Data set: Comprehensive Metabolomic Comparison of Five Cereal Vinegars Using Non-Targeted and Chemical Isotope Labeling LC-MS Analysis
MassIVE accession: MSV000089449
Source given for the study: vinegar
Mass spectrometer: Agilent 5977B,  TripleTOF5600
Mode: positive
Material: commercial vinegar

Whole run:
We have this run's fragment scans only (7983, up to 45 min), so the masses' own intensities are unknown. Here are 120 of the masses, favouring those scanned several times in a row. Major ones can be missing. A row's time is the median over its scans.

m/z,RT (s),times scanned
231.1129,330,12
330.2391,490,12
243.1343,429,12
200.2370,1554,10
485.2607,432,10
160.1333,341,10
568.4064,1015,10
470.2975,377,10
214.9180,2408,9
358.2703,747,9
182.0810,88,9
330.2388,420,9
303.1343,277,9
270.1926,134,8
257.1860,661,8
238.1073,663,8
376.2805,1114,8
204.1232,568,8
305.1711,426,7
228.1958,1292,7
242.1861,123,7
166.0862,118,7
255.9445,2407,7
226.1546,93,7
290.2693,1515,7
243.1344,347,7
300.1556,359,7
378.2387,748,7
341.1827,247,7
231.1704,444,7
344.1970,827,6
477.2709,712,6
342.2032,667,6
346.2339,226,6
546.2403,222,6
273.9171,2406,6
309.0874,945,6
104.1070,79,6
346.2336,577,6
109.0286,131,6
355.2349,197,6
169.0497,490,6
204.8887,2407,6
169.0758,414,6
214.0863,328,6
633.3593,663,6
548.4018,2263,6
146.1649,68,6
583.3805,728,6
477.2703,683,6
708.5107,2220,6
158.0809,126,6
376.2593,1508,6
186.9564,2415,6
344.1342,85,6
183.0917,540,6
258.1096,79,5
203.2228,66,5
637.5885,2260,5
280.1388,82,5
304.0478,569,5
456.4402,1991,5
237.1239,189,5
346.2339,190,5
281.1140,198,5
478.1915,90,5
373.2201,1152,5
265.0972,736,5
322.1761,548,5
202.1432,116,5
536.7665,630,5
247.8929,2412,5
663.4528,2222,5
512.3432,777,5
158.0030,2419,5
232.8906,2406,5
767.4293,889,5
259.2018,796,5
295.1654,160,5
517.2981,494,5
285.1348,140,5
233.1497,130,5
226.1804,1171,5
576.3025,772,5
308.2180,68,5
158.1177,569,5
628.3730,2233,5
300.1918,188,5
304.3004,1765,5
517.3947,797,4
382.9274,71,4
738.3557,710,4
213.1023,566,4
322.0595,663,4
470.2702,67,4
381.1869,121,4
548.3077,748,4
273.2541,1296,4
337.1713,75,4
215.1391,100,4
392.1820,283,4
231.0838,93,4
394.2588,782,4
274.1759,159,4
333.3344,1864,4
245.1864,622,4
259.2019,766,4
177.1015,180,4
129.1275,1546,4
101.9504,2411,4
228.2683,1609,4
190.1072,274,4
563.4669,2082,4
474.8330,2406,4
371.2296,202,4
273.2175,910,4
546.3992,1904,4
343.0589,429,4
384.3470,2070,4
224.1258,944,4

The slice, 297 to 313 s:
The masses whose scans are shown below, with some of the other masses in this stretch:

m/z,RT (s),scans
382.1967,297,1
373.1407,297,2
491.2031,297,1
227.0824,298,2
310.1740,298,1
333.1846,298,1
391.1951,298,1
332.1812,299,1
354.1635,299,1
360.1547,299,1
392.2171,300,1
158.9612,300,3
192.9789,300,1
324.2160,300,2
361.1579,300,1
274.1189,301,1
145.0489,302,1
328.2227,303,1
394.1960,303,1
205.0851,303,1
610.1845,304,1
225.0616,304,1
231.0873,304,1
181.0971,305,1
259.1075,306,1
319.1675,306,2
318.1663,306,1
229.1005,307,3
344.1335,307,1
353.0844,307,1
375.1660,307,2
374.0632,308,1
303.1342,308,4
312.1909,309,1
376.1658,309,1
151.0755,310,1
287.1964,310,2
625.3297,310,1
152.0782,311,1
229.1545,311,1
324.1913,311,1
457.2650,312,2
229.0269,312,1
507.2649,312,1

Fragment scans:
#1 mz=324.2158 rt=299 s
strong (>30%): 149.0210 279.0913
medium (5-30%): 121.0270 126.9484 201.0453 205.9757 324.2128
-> Best ion formula, uncertain: C18H30NO4+. This scan alone may not settle the call. Much of the strong signal is not assigned to this ion.

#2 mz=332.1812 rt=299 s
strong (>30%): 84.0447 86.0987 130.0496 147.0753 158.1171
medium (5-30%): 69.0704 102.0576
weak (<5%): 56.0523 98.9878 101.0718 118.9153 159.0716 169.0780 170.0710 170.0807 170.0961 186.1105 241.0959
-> C14H26N3O6+; most likely C14H25N3O6 as [M+H]+. No structure assigned.
Assigned peaks:
- 69.0704 = C5H9+
- 84.0447 = C4H6NO+
- 130.0496 = C5H8NO3+
- 158.1171 = C8H16NO2+
- 170.0710 = C10H8N3+
- 170.0807 = C8H12NO3+

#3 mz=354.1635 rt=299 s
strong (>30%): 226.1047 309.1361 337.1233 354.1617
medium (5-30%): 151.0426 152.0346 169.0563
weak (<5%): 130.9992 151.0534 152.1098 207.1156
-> Appears at about the same time as scan 2, and together they fit one molecule, C14H25N3O6, as [M+H]+ there and [M+Na]+ here. That would make the ion C14H25N3NaO6+.

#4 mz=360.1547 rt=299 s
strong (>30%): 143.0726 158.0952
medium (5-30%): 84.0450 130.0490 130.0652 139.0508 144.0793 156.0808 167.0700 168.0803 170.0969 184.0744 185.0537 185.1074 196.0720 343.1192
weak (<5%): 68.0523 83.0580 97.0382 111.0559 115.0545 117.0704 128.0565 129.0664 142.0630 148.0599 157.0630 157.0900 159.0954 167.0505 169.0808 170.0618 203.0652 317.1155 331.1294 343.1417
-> C18H22N3O5+; most likely C18H21N3O5 as [M+H]+. No structure assigned. Class: Carboxylic acids and derivatives.
Chance of each structure for C18H21N3O5 [M+H]+:
- CC1NC(C(=O)NC(CCC(=O)O)C(=O)O)Cc2c1[nH]c1ccccc21 (in silico), p=10%
- none of these, p=90%
Assigned peaks:
- 84.0450 = C4H6NO+
- 130.0490 = C5H8NO3+
- 130.0652 = C9H8N+
- 139.0508 = C6H7N2O2+
- 143.0726 = C10H9N+•
- 156.0808 = C11H10N+
- 167.0700 = C9H11O3+
- 168.0803 = C12H10N+
- 170.0969 = C12H12N+
- 185.1074 = C12H13N2+
- 196.0720 = C8H10N3O3+
- 203.0652 = C7H11N2O5+

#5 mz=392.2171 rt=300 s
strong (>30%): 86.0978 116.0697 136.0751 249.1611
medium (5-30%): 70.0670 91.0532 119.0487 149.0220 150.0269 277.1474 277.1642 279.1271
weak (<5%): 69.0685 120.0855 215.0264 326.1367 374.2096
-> [M+H]+ of C20H29N3O5; a weak lead is Tyr-Ile-Pro, CCC(C)C(NC(=O)C(N)Cc1ccc(O)cc1)C(=O)N1CCCC1C(=O)O or something close to it. Class: Carboxylic acids and derivatives.
Chance of each structure for C20H29N3O5 [M+H]+:
- Tyr-Ile-Pro, CCC(C)C(NC(=O)C(N)Cc1ccc(O)cc1)C(=O)N1CCCC1C(=O)O, p=24%
- Tyr-Leu-Pro, CC(C)CC(NC(=O)C(N)Cc1ccc(O)cc1)C(=O)N1CCCC1C(=O)O, p=5%
- Leu-Tyr-Pro, CC(C)CC(N)C(=O)NC(Cc1ccc(O)cc1)C(=O)N1CCCC1C(=O)O, p=3%
- Ile-Tyr-Pro, CCC(C)C(N)C(=O)NC(Cc1ccc(O)cc1)C(=O)N1CCCC1C(=O)O, p=3%
- none of these, p=65%
Assigned peaks:
- 91.0532 = C7H7+
- 116.0697 = C5H10NO2+
- 119.0487 = C8H7O+
- 136.0751 = C8H10NO+
- 249.1611 = C14H21N2O2+
- 277.1474 = C19H19NO+•
- 279.1271 = C18H17NO2+•
- 374.2096 = C20H28N3O4+ loss of H2O

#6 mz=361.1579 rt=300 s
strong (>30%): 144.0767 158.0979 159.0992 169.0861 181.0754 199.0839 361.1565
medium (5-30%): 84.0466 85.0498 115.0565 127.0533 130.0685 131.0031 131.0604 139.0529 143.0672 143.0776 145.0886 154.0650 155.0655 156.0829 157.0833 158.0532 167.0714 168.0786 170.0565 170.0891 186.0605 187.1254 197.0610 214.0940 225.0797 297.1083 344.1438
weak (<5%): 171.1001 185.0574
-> C18H22N3O5+; most likely C18H21N3O5 as [M+H]+. No structure assigned. What was isolated is the M+1 isotope of that ion.

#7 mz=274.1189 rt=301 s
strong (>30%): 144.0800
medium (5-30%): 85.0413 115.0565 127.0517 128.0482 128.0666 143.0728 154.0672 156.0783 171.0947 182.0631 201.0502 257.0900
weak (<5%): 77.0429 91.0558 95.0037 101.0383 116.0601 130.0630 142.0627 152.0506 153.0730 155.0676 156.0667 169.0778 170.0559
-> Ranked ion formulas (unconfirmed): C12H21NO4P+ 0.39.

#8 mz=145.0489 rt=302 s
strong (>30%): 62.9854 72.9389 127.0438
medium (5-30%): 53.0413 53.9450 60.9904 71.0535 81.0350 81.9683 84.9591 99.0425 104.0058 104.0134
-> Ion formula C6H9O4+; adduct and structure open. Much of the strong signal is not assigned to this ion.

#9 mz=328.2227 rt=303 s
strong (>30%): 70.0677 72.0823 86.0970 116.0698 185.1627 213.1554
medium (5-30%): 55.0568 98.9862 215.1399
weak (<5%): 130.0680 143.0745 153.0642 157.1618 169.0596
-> Best ion formula, uncertain: C16H30N3O4+. The call may need more than this one scan.

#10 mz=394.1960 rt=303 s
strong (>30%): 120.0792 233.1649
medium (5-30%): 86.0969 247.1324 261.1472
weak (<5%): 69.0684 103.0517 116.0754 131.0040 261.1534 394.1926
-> [M+H]+ of C19H27N3O6; a weak lead is Leu-Phe-Asp, CC(C)CC(N)C(=O)NC(Cc1ccccc1)C(=O)NC(CC(=O)O)C(=O)O or something close to it. Class: Carboxylic acids and derivatives.
Assigned peaks:
- 86.0969 = C5H12N+
- 233.1649 = C14H21N2O+
- 247.1324 = C15H19O3+

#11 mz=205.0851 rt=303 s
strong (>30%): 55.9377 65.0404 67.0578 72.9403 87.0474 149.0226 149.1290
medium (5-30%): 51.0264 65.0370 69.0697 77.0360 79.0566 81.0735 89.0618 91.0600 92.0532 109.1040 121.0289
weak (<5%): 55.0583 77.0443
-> Ion formula C12H13O3+; adduct and structure open. This scan alone may not settle the call. Much of the strong signal is not assigned to this ion.

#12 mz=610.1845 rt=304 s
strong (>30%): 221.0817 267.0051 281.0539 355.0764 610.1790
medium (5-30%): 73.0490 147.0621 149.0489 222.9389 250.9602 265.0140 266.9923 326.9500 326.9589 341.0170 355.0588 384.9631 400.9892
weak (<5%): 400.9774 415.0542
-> Reads as siloxane background ion.

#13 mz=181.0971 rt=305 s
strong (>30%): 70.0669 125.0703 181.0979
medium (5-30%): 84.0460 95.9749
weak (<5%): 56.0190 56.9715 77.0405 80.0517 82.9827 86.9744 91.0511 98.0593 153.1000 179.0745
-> Ion formula C9H13N2O2+; adduct and structure open. This scan alone may not settle the call.
Assigned peaks:
- 125.0703 = C6H9N2O+ loss of C3H4O
- 181.0979 = C9H13N2O2+ precursor

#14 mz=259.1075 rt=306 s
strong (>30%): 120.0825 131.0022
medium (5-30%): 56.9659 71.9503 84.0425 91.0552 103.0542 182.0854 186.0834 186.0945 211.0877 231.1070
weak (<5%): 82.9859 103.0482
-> Best ion formula, uncertain: C14H15N2O3+. Much of the strong signal is not assigned to this ion.

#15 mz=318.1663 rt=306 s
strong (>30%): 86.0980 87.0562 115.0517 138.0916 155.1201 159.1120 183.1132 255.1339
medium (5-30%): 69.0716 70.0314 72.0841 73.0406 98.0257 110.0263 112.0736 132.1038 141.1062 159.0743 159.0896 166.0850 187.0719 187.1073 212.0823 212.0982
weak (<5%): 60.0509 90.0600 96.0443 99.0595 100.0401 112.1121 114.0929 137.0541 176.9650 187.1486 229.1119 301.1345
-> C13H24N3O6+; most likely C13H23N3O6 as [M+H]+. No structure assigned.
Assigned peaks:
- 73.0406 = C2H5N2O+
- 87.0562 = C3H7N2O+
- 112.1121 = C7H14N+
- 138.0916 = C8H12NO+
- 159.1120 = C7H15N2O2+
- 183.1132 = C9H15N2O2+
- 187.0719 = C7H11N2O4+
- 187.1073 = C8H15N2O3+
- 255.1339 = C12H19N2O4+ loss of CH5NO2

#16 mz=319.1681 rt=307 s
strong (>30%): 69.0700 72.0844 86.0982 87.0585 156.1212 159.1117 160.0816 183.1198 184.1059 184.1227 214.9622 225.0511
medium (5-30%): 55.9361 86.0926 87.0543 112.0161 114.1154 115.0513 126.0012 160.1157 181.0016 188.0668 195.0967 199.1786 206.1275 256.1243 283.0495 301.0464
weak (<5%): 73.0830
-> Best ion formula, uncertain: C13H24N3O6+. What was isolated is the M+1 isotope of that ion.

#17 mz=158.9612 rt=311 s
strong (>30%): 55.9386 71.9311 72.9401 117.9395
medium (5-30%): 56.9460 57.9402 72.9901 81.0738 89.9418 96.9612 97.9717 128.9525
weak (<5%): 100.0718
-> Reads as inorganic or metal-containing ion.

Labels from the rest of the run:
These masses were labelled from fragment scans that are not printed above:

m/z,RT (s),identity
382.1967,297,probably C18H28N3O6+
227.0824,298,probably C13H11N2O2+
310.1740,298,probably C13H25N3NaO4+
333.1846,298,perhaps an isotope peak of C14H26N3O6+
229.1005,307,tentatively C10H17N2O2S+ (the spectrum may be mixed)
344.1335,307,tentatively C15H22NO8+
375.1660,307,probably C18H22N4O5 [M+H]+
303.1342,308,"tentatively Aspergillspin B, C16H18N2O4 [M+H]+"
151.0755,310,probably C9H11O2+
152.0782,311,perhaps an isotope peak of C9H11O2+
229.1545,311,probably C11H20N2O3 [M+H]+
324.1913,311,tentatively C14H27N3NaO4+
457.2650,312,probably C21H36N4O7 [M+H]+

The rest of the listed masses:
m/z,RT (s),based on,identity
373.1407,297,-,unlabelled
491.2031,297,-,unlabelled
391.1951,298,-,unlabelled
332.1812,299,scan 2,probably C14H25N3O6 [M+H]+
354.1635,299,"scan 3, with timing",probably [M+Na]+ of the molecule that gives 332.1812 (C14H25N3O6)
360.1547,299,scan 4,probably C18H21N3O5 [M+H]+
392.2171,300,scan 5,"tentatively Tyr-Ile-Pro or an isomer, C20H29N3O5 [M+H]+"
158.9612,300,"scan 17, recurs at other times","probably an inorganic or metal-containing ion (perhaps background, or a peak's tail)"
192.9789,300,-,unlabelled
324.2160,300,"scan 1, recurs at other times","tentatively C18H30NO4+ (the spectrum may be mixed) (perhaps background, or a peak's tail)"
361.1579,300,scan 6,perhaps an isotope peak of C18H22N3O5+
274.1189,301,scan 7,unlabelled
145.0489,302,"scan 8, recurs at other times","probably C6H9O4+ (the spectrum may be mixed) (perhaps background, or a peak's tail)"
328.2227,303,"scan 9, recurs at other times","tentatively C16H30N3O4+ (perhaps background, or a peak's tail)"
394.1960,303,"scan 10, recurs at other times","tentatively Leu-Phe-Asp or an isomer, C19H27N3O6 [M+H]+ (perhaps background, or a peak's tail)"
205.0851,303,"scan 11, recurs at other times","probably C12H13O3+ (the spectrum may be mixed) (perhaps background, or a peak's tail)"
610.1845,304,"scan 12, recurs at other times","probably a siloxane background ion (perhaps background, or a peak's tail)"
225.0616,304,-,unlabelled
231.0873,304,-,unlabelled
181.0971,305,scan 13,probably C9H13N2O2+
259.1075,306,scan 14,tentatively C14H15N2O3+ (the spectrum may be mixed)
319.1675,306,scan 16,perhaps an isotope peak of C13H24N3O6+
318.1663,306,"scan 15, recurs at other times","probably C13H23N3O6 [M+H]+ (perhaps background, or a peak's tail)"
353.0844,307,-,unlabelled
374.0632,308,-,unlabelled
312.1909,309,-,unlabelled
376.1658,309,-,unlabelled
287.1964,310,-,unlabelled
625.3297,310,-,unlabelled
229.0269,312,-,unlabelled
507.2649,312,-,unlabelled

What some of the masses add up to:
- At 299 s, 2 masses probably come from one molecule, C14H25N3O6: 332.1812 [M+H]+ and 354.1635 [M+Na]+.